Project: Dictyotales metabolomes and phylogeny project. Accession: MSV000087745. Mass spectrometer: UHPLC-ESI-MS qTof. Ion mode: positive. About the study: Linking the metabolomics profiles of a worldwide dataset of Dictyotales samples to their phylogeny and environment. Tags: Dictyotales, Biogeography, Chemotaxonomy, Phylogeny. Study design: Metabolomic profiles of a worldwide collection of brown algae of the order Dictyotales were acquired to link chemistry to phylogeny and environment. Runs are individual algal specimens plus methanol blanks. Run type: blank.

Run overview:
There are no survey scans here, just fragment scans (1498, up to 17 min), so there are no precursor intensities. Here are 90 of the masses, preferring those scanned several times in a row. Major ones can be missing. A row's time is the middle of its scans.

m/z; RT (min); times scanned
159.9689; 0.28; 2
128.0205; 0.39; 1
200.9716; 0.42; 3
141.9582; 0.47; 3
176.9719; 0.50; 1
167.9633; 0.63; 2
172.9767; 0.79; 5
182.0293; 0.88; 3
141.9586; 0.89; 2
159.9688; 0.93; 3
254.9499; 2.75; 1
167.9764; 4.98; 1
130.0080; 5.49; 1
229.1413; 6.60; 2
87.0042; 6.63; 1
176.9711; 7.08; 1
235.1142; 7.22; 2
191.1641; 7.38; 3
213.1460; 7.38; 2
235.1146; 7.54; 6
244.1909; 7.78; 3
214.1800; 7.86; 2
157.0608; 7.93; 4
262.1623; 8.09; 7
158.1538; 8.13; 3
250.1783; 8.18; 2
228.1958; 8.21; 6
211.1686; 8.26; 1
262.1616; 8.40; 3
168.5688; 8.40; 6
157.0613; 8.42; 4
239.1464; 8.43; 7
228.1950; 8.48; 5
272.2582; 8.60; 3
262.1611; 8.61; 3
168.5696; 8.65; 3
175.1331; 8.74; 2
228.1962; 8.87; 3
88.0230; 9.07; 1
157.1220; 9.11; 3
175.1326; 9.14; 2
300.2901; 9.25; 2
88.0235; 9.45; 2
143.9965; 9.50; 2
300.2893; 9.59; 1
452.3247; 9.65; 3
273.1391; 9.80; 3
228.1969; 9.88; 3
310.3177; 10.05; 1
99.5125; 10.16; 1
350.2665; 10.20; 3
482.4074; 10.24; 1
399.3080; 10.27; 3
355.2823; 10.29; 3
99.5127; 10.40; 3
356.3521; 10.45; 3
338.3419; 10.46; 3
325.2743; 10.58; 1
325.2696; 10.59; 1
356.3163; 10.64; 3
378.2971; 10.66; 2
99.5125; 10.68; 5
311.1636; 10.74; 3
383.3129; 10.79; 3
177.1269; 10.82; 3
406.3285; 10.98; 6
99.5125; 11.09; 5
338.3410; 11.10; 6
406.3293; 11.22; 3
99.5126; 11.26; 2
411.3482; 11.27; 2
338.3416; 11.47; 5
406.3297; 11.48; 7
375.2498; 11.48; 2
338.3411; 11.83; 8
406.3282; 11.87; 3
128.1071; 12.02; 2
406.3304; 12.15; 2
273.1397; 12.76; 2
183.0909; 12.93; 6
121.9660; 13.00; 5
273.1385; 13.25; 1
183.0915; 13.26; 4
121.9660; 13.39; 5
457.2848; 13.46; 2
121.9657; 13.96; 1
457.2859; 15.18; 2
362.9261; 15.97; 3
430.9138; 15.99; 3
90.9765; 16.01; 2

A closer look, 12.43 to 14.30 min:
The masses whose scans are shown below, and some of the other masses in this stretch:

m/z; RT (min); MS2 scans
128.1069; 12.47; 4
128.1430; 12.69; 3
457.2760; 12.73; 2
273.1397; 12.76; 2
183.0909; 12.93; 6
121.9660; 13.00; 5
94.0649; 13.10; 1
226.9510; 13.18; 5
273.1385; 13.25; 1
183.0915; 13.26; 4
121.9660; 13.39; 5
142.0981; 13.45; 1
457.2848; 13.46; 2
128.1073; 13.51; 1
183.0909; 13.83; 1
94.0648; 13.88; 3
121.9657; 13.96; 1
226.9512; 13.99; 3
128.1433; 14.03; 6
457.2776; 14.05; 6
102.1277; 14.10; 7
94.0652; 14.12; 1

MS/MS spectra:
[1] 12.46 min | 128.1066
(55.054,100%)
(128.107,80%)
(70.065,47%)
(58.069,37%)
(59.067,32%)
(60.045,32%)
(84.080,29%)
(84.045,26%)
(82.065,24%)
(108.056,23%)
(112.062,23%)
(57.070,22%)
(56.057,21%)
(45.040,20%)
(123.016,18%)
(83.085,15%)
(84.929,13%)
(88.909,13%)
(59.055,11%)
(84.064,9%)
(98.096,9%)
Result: Composition C7H14NO+; not identified further. (p = 0.97).
Assigned peaks: 55.054 C4H7+ (C3H7NO lost) | 57.070 C4H9+ (C3H5NO lost) | 60.045 C2H6NO+ (C5H8 lost) | 70.065 C4H8N+ (C3H6O lost) | 82.065 C5H8N+ (C2H6O lost) | 83.085 C6H11+ (CH3NO lost) | 84.045 C4H6NO+ (C3H8 lost) | 98.096 C6H12N+ (CH2O lost) | 128.107 precursor

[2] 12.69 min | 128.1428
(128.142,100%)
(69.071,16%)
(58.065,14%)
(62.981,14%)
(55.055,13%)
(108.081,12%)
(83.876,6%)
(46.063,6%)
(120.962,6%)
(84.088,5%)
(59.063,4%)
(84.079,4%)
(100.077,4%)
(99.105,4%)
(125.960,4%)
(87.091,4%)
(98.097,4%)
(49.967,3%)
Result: Best ion formula, uncertain: C8H18N+.

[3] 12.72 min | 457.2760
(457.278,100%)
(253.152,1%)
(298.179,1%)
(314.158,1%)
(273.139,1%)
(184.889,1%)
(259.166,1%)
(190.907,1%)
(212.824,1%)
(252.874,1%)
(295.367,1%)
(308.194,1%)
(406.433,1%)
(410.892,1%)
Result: Best ion formula, uncertain: C22H42NaO8+. This scan alone may not settle the call.

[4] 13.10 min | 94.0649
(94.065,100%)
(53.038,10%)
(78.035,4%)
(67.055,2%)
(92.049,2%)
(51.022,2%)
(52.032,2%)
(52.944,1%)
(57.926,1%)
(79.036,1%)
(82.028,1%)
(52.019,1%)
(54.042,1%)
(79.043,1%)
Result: Composition C6H8N+; not identified further. (p = 1.00). Class: Pyridines and derivatives.
Assigned peaks: 51.022 C4H3+ (C2H5N lost) | 52.019 C3H2N+ (C3H6 lost) | 53.038 C4H5+ (C2H3N lost) | 67.055 C5H7+ (HCN lost) | 94.065 precursor

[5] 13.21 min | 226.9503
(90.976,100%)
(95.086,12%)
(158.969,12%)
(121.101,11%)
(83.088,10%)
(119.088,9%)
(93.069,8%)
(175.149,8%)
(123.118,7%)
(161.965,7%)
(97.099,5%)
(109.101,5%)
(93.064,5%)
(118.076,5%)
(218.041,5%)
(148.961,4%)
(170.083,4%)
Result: No formula scored well. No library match.

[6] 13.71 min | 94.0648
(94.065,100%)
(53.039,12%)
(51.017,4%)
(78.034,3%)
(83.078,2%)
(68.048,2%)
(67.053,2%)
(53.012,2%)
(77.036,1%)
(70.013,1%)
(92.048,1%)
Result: Composition C6H8N+; not identified further. (p = 1.00).
Assigned peaks: 53.039 C4H5+ (C2H3N lost) | 78.034 C5H4N+ (CH4 lost) | 94.065 precursor

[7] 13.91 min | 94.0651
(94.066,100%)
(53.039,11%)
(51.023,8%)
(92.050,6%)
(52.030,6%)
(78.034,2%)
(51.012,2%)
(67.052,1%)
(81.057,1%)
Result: Composition C6H8N+; not identified further. (p = 1.00). Class: Pyridines and derivatives.
Assigned peaks: 51.023 C4H3+ (C2H5N lost) | 53.039 C4H5+ (C2H3N lost) | 78.034 C5H4N+ (CH4 lost) | 94.066 precursor

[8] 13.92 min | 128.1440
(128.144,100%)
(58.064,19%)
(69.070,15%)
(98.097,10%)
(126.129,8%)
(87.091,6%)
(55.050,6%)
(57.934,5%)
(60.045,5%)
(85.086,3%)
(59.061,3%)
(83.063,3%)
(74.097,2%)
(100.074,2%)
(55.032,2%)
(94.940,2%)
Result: C8H18N+; most likely C8H17N as [M+H]+. No structure assigned. (p = 0.92).
Assigned peaks: 58.064 C3H8N+ (C5H10 lost) | 69.070 C5H9+ (C3H9N lost) | 74.097 C4H12N+ (C4H6 lost) | 98.097 C6H12N+ (C2H6 lost) | 128.144 precursor

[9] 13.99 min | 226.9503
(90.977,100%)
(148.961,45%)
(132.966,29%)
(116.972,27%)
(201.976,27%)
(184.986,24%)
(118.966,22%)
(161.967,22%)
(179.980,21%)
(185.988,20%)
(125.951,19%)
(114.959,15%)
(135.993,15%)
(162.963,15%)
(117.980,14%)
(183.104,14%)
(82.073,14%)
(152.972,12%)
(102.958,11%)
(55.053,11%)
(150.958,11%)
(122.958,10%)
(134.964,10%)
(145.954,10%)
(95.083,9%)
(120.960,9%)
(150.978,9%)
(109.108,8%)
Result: Likely salt cluster ion. (p = 0.65)

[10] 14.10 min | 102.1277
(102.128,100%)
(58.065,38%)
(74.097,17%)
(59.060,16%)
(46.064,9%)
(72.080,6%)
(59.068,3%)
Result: [M+H]+ of C6H15N, probably Triethylamine, CCN(CC)CC. (p = 0.82). Class: Organonitrogen compounds.
Assigned peaks: 46.064 C2H8N+ (C4H8 lost) | 58.065 C3H8N+ (C3H8 lost) | 72.080 C4H10N+ (C2H6 lost) | 74.097 C4H12N+ (C2H4 lost) | 102.128 precursor
Possible structures for C6H15N [M+H]+ (probability): Triethylamine, CCN(CC)CC 0.82 | something else 0.18

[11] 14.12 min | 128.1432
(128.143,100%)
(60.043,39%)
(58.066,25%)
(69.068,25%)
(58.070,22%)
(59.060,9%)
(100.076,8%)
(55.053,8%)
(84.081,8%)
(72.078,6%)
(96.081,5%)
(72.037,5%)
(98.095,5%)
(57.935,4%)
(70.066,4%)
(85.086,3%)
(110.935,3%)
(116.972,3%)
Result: Composition C8H18N+; not identified further.

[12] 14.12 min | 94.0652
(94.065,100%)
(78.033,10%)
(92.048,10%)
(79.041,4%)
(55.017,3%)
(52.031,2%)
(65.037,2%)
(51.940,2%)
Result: Composition C6H8N+; not identified further. This scan alone may not settle the call.

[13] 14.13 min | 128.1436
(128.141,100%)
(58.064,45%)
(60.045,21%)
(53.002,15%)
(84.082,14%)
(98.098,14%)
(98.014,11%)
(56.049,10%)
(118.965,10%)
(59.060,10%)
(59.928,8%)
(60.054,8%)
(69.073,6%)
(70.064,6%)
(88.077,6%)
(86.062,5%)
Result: No formula scored well. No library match.

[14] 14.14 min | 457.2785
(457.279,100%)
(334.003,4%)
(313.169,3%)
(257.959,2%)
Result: Best ion formula, uncertain: C22H42NaO8+. This scan alone may not settle the call.

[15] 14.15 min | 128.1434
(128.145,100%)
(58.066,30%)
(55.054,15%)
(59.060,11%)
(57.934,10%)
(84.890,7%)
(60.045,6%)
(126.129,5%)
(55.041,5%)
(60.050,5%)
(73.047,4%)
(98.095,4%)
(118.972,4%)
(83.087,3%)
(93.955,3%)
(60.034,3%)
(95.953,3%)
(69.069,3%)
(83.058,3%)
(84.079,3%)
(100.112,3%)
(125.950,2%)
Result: Composition C8H18N+; not identified further. This scan alone may not settle the call.

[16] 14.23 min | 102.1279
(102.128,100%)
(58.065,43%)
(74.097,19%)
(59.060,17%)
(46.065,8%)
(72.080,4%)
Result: [M+H]+ of C6H15N, probably Triethylamine, CCN(CC)CC. (p = 0.82). Class: Organonitrogen compounds.
Assigned peaks: 46.065 C2H8N+ (C4H8 lost) | 58.065 C3H8N+ (C3H8 lost) | 72.080 C4H10N+ (C2H6 lost) | 74.097 C4H12N+ (C2H4 lost) | 102.128 precursor
Possible structures for C6H15N [M+H]+ (probability): Triethylamine, CCN(CC)CC 0.82 | something else 0.18

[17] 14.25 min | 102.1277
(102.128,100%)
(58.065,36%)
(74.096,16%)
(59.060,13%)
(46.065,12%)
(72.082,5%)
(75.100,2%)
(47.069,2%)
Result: [M+H]+ of C6H15N, probably Triethylamine, CCN(CC)CC. (p = 0.82).
Assigned peaks: 46.065 C2H8N+ (C4H8 lost) | 58.065 C3H8N+ (C3H8 lost) | 72.082 C4H10N+ (C2H6 lost) | 74.096 C4H12N+ (C2H4 lost) | 102.128 precursor
Possible structures for C6H15N [M+H]+ (probability): Triethylamine, CCN(CC)CC 0.82 | something else 0.18

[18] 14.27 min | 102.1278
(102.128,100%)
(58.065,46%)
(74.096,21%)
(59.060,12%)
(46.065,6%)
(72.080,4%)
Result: [M+H]+ of C6H15N, probably Triethylamine, CCN(CC)CC. (p = 0.82). Class: Organonitrogen compounds.
Assigned peaks: 46.065 C2H8N+ (C4H8 lost) | 58.065 C3H8N+ (C3H8 lost) | 72.080 C4H10N+ (C2H6 lost) | 74.096 C4H12N+ (C2H4 lost) | 102.128 precursor
Possible structures for C6H15N [M+H]+ (probability): Triethylamine, CCN(CC)CC 0.82 | something else 0.18

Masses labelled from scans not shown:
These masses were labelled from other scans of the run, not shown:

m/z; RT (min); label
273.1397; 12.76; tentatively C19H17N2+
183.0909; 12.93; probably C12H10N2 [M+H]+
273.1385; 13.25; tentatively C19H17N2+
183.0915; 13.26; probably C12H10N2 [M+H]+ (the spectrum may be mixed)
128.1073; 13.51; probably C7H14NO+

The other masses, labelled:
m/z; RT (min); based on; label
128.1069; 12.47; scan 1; C7H14NO+
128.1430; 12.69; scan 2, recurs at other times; tentatively C8H18N+ (perhaps background, or a peak's tail)
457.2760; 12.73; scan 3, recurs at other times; tentatively C22H42NaO8+ (perhaps background, or a peak's tail)
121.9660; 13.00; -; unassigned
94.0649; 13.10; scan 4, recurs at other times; C6H8N+ (perhaps background, or a peak's tail)
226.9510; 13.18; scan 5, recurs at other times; unassigned (perhaps background, or a peak's tail)
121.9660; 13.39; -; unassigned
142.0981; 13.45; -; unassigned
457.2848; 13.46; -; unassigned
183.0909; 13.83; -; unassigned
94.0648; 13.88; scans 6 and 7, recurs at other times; C6H8N+ (perhaps background, or a peak's tail)
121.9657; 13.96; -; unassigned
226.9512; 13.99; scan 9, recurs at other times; probably a salt cluster ion (perhaps background, or a peak's tail)
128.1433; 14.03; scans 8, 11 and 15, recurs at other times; probably C8H17N [M+H]+ (perhaps background, or a peak's tail)
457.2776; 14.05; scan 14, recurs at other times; tentatively C22H42NaO8+ (perhaps background, or a peak's tail)
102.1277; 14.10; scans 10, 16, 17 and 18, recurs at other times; likely Triethylamine, C6H15N [M+H]+, usually a lab contaminant (perhaps background, or a peak's tail)
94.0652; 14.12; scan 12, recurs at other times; probably C6H8N+ (perhaps background, or a peak's tail)